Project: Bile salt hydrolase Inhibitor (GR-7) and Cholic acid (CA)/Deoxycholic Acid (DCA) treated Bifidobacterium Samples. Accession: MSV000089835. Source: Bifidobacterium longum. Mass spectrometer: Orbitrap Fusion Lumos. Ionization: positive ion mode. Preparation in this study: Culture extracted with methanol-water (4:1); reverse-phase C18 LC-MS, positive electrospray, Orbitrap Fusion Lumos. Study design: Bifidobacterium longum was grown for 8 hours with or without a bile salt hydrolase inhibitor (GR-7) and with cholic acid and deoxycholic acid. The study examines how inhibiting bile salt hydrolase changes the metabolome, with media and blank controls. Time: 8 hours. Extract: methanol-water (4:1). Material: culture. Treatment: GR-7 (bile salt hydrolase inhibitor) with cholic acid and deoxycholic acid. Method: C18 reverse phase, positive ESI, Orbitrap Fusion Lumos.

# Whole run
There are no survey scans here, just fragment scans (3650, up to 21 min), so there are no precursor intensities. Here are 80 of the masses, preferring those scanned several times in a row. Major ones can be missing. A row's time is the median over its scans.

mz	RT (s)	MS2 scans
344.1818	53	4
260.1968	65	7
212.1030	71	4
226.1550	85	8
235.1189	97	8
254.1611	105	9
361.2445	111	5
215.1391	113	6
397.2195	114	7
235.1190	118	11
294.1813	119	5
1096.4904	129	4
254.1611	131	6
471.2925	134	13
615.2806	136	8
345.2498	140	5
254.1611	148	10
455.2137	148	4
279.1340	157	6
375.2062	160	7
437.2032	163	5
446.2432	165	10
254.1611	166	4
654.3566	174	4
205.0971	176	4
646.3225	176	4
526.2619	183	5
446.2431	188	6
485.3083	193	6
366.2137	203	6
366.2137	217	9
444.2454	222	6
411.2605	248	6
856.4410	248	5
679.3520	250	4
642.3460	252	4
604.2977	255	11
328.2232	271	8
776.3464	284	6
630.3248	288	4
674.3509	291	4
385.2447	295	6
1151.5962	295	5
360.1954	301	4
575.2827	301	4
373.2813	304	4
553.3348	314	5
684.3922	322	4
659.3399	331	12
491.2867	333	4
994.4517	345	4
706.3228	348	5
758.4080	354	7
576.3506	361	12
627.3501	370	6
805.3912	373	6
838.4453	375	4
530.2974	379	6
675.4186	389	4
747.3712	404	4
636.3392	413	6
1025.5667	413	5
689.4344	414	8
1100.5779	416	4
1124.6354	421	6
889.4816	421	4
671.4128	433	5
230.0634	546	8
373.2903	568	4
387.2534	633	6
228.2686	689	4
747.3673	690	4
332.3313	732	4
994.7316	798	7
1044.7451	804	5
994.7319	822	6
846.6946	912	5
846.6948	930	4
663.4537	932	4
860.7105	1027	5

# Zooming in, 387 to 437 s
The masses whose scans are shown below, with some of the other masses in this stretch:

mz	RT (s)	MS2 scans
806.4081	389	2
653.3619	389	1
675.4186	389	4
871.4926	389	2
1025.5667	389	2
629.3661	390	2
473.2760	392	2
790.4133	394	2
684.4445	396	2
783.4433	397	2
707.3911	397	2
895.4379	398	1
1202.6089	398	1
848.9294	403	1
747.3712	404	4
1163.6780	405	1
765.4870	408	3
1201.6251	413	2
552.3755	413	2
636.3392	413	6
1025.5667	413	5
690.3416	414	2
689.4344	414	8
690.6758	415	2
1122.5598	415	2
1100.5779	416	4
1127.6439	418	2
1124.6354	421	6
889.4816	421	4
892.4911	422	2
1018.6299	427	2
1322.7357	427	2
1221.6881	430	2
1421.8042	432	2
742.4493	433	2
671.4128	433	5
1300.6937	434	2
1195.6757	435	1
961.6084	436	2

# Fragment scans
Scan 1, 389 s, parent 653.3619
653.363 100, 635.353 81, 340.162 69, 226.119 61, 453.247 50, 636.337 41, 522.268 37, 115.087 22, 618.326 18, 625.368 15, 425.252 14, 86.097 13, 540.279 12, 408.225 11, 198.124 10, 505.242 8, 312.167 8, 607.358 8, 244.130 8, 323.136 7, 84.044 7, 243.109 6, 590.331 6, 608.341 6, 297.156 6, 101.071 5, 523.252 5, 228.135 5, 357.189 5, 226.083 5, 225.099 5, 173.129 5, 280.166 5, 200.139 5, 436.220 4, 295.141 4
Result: C29H49N8O9+; most likely C29H48N8O9 as [M+H]+. No structure assigned. Estimated probability 1.00. Class: Carboxylic acids and derivatives.
Peaks:
- m/z 653.363 C29H49N8O9+ precursor
- m/z 636.337 C29H46N7O9+ loss of NH3
- m/z 635.353 C29H47N8O8+ loss of H2O
- m/z 625.368 C28H49N8O8+ loss of CO
- m/z 608.341 C28H46N7O8+ loss of CH3NO
- m/z 425.252 C21H35N3O6+•
- m/z 340.162 C16H24N2O6+•
- m/z 323.136 C15H15N8O+
- m/z 295.141 C14H15N8+
- m/z 280.166 C14H22N3O3+
- m/z 228.135 C10H18N3O3+
- m/z 226.119 C10H16N3O3+
- m/z 225.099 C9H13N4O3+
- m/z 200.139 C9H18N3O2+
- m/z 198.124 C9H16N3O2+
- m/z 173.129 C8H17N2O2+
- m/z 115.087 C5H11N2O+
- m/z 101.071 C4H9N2O+
- m/z 86.097 C5H12N+
- m/z 84.044 C4H6NO+

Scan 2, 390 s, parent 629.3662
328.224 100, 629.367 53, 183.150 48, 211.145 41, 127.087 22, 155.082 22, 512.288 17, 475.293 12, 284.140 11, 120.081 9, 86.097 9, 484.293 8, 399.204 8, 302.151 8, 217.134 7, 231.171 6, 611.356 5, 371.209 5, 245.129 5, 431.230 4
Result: Tentatively CCC(C)C(NC(=O)C1CCCN1C(=O)C(Cc1ccccc1)NC(=O)C1CCCN1C(=O)CN)C(=O)NC(C(=O)O)C(C)C or a related isomer (C32H48N6O7, [M+H]+). Estimated probability 0.52. Class: Polypeptides.
Peaks:
- m/z 629.367 C32H49N6O7+ precursor
- m/z 611.356 C32H47N6O6+ loss of H2O
- m/z 328.224 C16H30N3O4+
- m/z 284.140 C16H18N3O2+
- m/z 245.129 C14H17N2O2+
- m/z 231.171 C11H23N2O3+
- m/z 217.134 C13H17N2O+
- m/z 211.145 C11H19N2O2+
- m/z 183.150 C10H19N2O+
- m/z 155.082 C7H11N2O2+
- m/z 127.087 C6H11N2O+
- m/z 120.081 C8H10N+
- m/z 86.097 C5H12N+
Possible structures for C32H48N6O7 [M+H]+ (probability):
- CCC(C)C(NC(=O)C1CCCN1C(=O)C(Cc1ccccc1)NC(=O)C1CCCN1C(=O)CN)C(=O)NC(C(=O)O)C(C)C: 0.42
- CC(C)CC(NC(=O)C1CCCN1C(=O)C(Cc1ccccc1)NC(=O)C1CCCN1C(=O)CN)C(=O)NC(C(=O)O)C(C)C (in silico): 0.07
- other: 0.51

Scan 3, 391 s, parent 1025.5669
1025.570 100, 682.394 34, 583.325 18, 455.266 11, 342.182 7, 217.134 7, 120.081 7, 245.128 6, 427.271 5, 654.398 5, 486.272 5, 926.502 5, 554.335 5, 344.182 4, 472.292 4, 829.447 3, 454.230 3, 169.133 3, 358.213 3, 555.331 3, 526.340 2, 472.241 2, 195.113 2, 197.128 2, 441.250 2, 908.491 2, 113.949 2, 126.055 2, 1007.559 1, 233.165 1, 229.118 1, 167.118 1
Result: Best ion formula, uncertain: C50H77N10O13+. Estimated probability 0.51.
Peaks:
- m/z 1025.570 C50H77N10O13+ precursor
- m/z 427.271 C24H35N4O3+
- m/z 358.213 C20H28N3O3+
- m/z 342.182 C19H24N3O3+
- m/z 245.128 C14H17N2O2+
- m/z 233.165 C14H21N2O+
- m/z 229.118 C10H17N2O4+
- m/z 217.134 C13H17N2O+
- m/z 197.128 C10H17N2O2+
- m/z 195.113 C10H15N2O2+
- m/z 169.133 C9H17N2O+
- m/z 167.118 C9H15N2O+
- m/z 126.055 C6H8NO2+
- m/z 120.081 C8H10N+

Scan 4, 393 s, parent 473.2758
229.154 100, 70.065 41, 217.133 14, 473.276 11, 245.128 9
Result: C25H37N4O5+; most likely C25H36N4O5 as [M+H]+. No structure assigned. Estimated probability 0.94. Class: Polypeptides.
Peaks:
- m/z 473.276 C25H37N4O5+ precursor
- m/z 245.128 C14H17N2O2+
- m/z 229.154 C11H21N2O3+
- m/z 217.133 C13H17N2O+
- m/z 70.065 C4H8N+
Possible structures for C25H36N4O5 [M+H]+ (probability):
- CCC(C)C(NC(=O)C1CCCN1C(=O)C(Cc1ccccc1)NC(=O)C1CCCN1)C(=O)O (in silico): 0.16
- CC(C)CC(NC(=O)C1CCCN1C(=O)C(Cc1ccccc1)NC(=O)C1CCCN1)C(=O)O (in silico): 0.05
- other: 0.79

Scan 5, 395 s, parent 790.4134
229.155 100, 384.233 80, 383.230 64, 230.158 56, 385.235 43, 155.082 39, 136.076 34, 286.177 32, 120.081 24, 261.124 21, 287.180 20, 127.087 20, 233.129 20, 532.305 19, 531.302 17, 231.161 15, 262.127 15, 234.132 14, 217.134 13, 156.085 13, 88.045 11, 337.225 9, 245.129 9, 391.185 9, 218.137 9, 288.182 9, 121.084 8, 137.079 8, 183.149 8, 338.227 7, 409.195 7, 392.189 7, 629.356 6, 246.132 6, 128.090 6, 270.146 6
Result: Tentatively CCC(C)C(NC(=O)C1CCCN1C(=O)CNC(=O)C1CCCN1C(=O)C(Cc1ccccc1)NC(=O)C1CCCN1C(=O)C(N)Cc1ccc(O)cc1)C(=O)O or a related isomer (C41H55N7O9, [M+H]+). Estimated probability 0.52.
Peaks:
- m/z 532.305 C33H42NO5+
- m/z 409.195 C32H25+
- m/z 392.189 C13H26N7O7+
- m/z 385.235 C20H29N6O2+
- m/z 287.180 C22H23+
- m/z 261.124 C14H17N2O3+
- m/z 245.129 C14H17N2O2+
- m/z 233.129 C13H17N2O2+
- m/z 229.155 C11H21N2O3+
- m/z 217.134 C13H17N2O+
- m/z 183.149 C10H19N2O+
- m/z 155.082 C7H11N2O2+
- m/z 136.076 C8H10NO+
- m/z 127.087 C6H11N2O+
- m/z 120.081 C8H10N+
Possible structures for C41H55N7O9 [M+H]+ (probability):
- CCC(C)C(NC(=O)C1CCCN1C(=O)CNC(=O)C1CCCN1C(=O)C(Cc1ccccc1)NC(=O)C1CCCN1C(=O)C(N)Cc1ccc(O)cc1)C(=O)O: 0.36
- other: 0.64

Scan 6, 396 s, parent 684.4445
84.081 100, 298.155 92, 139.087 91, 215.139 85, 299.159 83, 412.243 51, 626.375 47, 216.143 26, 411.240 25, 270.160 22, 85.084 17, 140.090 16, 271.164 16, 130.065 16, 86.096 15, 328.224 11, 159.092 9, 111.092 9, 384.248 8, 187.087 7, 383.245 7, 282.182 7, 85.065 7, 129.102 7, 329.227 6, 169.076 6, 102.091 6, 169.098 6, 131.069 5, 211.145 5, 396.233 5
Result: Small ions: 169.076 C11H9N2+, 159.092 C10H11N2+, 139.087 C7H11N2O+, 130.065 C9H8N+, 129.102 C6H13N2O+, 111.092 C6H11N2+, 102.091 C5H12NO+, 86.096 C5H12N+, 85.065 C5H9O+, 84.081 C5H10N+. No confident formula. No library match.

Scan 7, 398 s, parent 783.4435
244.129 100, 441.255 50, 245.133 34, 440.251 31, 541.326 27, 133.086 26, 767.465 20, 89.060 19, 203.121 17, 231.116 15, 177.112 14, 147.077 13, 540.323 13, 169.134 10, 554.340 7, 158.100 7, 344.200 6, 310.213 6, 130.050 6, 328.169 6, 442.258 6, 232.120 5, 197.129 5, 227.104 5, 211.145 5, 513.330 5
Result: Best ion formula, uncertain: C36H63N8O9S+. A better scan would help confirm this. Estimated probability 0.72.
Peaks:
- m/z 310.213 C16H28N3O3+
- m/z 203.121 C9H19N2OS+
- m/z 169.134 C9H17N2O+
- m/z 158.100 C8H16NS+
- m/z 147.077 C5H11N2O3+
- m/z 130.050 C5H8NO3+

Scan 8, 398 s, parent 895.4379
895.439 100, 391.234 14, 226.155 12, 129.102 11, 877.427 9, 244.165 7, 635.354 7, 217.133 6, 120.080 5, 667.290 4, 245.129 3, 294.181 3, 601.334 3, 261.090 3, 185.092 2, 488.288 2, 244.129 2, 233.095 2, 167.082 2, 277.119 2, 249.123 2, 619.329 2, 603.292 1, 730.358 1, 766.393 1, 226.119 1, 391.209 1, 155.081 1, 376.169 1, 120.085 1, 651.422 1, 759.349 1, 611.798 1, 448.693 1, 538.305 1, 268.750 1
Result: Neutral losses: H2O to 877.427. Small ions: 167.082 C8H11N2O2+, 155.081 C7H11N2O2+, 129.102 C6H13N2O+, 120.080 C8H10N+. No confident formula. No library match.

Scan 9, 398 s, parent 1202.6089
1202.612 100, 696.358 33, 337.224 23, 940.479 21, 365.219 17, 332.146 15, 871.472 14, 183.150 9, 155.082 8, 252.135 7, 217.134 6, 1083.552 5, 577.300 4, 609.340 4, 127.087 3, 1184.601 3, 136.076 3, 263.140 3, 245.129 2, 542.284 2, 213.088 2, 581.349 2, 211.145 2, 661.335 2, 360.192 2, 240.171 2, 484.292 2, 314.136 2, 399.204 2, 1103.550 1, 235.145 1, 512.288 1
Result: Small ions: 155.082 C7H11N2O2+, 136.076 C8H10NO+, 127.087 C6H11N2O+. No confident formula. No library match.

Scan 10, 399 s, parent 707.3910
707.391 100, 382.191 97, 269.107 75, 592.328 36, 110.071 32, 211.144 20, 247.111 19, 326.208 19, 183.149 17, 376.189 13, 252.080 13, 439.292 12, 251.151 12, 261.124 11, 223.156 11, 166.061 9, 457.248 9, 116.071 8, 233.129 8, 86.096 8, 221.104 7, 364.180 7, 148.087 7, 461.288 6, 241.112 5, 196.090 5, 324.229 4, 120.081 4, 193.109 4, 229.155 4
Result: Small ions: 148.087 C8H10N3+, 116.071 C5H10NO2+, 110.071 C5H8N3+, 86.096 C5H12N+. No confident formula. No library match.

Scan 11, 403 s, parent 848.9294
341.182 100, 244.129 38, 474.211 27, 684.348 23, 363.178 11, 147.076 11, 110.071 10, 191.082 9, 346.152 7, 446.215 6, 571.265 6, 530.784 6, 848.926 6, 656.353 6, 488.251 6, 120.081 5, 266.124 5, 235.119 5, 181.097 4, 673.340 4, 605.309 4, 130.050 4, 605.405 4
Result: Small ions: 147.076 C5H11N2O3+, 120.081 C8H10N+, 110.071 C5H8N3+. No confident formula. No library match.

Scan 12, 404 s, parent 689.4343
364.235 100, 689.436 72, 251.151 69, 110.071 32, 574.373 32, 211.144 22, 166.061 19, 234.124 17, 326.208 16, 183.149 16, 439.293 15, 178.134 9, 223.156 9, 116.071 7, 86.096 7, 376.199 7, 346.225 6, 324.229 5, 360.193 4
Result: Tentatively CC(C)CC(N)C(=O)NC(Cc1cnc[nH]1)C(=O)NC(CC(C)C)C(=O)N1CCCC1C(=O)NC(CC(C)C)C(=O)N1CCCC1C(=O)O or a related isomer (C34H56N8O7, [M+H]+). Estimated probability 0.52. Class: Polypeptides.
Peaks:
- m/z 689.436 C34H57N8O7+ precursor
- m/z 324.229 C17H30N3O3+
- m/z 251.151 C12H19N4O2+
- m/z 234.124 C12H16N3O2+
- m/z 223.156 C11H19N4O+
- m/z 211.144 C11H19N2O2+
- m/z 183.149 C10H19N2O+
- m/z 178.134 C10H16N3+
- m/z 166.061 C7H8N3O2+
- m/z 116.071 C5H10NO2+
- m/z 110.071 C5H8N3+
- m/z 86.096 C5H12N+
Possible structures for C34H56N8O7 [M+H]+ (probability):
- CC(C)CC(N)C(=O)NC(Cc1cnc[nH]1)C(=O)NC(CC(C)C)C(=O)N1CCCC1C(=O)NC(CC(C)C)C(=O)N1CCCC1C(=O)O: 0.37
- other: 0.63

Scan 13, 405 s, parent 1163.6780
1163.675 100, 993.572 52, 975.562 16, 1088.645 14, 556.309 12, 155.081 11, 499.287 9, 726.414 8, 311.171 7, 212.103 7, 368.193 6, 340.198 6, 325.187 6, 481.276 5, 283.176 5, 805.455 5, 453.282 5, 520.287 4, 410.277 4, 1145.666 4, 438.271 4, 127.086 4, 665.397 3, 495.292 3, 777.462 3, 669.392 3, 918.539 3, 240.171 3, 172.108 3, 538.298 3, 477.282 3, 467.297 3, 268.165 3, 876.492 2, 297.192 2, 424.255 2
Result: Neutral losses: C2H5NO2 to 1088.645. Small ions: 172.108 C7H14N3O2+, 155.081 C7H11N2O2+, 127.086 C6H11N2O+. No confident formula. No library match.

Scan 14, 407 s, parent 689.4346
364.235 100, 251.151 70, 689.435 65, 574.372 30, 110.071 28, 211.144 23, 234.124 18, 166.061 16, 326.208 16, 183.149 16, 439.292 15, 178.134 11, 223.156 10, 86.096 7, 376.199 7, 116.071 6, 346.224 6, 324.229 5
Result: Tentatively CC(C)CC(N)C(=O)NC(Cc1cnc[nH]1)C(=O)NC(CC(C)C)C(=O)N1CCCC1C(=O)NC(CC(C)C)C(=O)N1CCCC1C(=O)O or a related isomer (C34H56N8O7, [M+H]+). Estimated probability 0.52. Class: Polypeptides.
Peaks:
- m/z 689.435 C34H57N8O7+ precursor
- m/z 376.199 C18H26N5O4+
- m/z 364.235 C18H30N5O3+
- m/z 346.224 C18H28N5O2+
- m/z 324.229 C17H30N3O3+
- m/z 251.151 C12H19N4O2+
- m/z 234.124 C12H16N3O2+
- m/z 223.156 C11H19N4O+
- m/z 211.144 C11H19N2O2+
- m/z 183.149 C10H19N2O+
- m/z 178.134 C10H16N3+
- m/z 166.061 C7H8N3O2+
- m/z 116.071 C5H10NO2+
- m/z 110.071 C5H8N3+
- m/z 86.096 C5H12N+
Possible structures for C34H56N8O7 [M+H]+ (probability):
- CC(C)CC(N)C(=O)NC(Cc1cnc[nH]1)C(=O)NC(CC(C)C)C(=O)N1CCCC1C(=O)NC(CC(C)C)C(=O)N1CCCC1C(=O)O: 0.37
- other: 0.63

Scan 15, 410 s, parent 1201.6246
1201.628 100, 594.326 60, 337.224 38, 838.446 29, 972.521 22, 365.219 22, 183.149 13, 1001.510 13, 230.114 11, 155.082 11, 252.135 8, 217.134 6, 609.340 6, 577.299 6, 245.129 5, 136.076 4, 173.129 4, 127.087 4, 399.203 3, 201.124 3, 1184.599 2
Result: C59H85N12O15+; most likely C59H84N12O15 as [M+H]+. No structure assigned. A better scan would help confirm this. Estimated probability 0.71.
Peaks:
- m/z 1201.628 C59H85N12O15+ precursor
- m/z 1184.599 C59H82N11O15+ loss of NH3
- m/z 337.224 C17H29N4O3+
- m/z 252.135 C12H18N3O3+
- m/z 245.129 C14H17N2O2+
- m/z 217.134 C13H17N2O+
- m/z 201.124 C9H17N2O3+
- m/z 183.149 C10H19N2O+
- m/z 173.129 C8H17N2O2+
- m/z 155.082 C7H11N2O2+
- m/z 136.076 C8H10NO+
- m/z 127.087 C6H11N2O+

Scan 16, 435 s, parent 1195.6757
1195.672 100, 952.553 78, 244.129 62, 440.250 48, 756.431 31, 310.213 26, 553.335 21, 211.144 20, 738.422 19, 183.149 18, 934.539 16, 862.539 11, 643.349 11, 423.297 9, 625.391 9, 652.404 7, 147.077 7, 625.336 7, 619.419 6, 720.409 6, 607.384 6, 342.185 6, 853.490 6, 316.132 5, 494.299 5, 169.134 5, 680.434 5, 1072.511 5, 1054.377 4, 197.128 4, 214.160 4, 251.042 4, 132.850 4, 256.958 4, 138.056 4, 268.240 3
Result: Small ions: 169.134 C9H17N2O+, 147.077 C5H11N2O3+. No confident formula. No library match.

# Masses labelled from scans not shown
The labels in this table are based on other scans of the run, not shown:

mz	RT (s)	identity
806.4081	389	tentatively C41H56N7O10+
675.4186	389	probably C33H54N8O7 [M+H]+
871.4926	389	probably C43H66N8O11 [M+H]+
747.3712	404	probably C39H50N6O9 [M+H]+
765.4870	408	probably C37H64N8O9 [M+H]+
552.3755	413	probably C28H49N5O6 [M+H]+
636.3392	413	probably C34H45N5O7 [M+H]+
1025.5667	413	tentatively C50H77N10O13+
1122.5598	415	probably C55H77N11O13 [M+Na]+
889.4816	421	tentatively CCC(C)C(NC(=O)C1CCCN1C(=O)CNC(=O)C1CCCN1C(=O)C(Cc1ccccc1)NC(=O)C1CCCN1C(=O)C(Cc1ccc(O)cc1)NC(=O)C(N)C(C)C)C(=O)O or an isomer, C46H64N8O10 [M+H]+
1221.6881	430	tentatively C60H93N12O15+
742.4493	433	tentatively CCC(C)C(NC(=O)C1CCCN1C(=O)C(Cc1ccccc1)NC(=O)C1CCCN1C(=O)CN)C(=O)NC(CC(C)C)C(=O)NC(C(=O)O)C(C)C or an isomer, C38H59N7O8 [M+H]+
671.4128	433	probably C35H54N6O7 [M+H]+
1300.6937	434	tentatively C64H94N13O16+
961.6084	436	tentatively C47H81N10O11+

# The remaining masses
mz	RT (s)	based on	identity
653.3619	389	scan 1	probably C29H48N8O9 [M+H]+
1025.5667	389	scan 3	tentatively C50H77N10O13+
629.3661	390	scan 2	tentatively CCC(C)C(NC(=O)C1CCCN1C(=O)C(Cc1ccccc1)NC(=O)C1CCCN1C(=O)CN)C(=O)NC(C(=O)O)C(C)C or an isomer, C32H48N6O7 [M+H]+
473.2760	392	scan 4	probably C25H36N4O5 [M+H]+
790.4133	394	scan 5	tentatively CCC(C)C(NC(=O)C1CCCN1C(=O)CNC(=O)C1CCCN1C(=O)C(Cc1ccccc1)NC(=O)C1CCCN1C(=O)C(N)Cc1ccc(O)cc1)C(=O)O or an isomer, C41H55N7O9 [M+H]+
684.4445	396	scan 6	unassigned
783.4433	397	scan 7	tentatively C36H63N8O9S+
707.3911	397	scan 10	unassigned
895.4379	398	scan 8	unassigned
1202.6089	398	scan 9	unassigned
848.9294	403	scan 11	unassigned
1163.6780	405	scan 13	unassigned
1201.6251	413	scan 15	probably C59H84N12O15 [M+H]+
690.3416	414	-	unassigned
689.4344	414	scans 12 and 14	tentatively CC(C)CC(N)C(=O)NC(Cc1cnc[nH]1)C(=O)NC(CC(C)C)C(=O)N1CCCC1C(=O)NC(CC(C)C)C(=O)N1CCCC1C(=O)O or an isomer, C34H56N8O7 [M+H]+
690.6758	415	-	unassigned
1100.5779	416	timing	probably [M+H]+ of the molecule that gives 1122.5598 (C55H77N11O13)
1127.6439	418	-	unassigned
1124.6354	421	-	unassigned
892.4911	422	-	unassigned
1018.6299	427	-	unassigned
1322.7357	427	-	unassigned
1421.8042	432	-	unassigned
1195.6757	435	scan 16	unassigned

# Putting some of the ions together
- At 415 s, 2 masses probably come from one molecule, C55H77N11O13: 1122.5598 [M+Na]+ and 1100.5779 [M+H]+.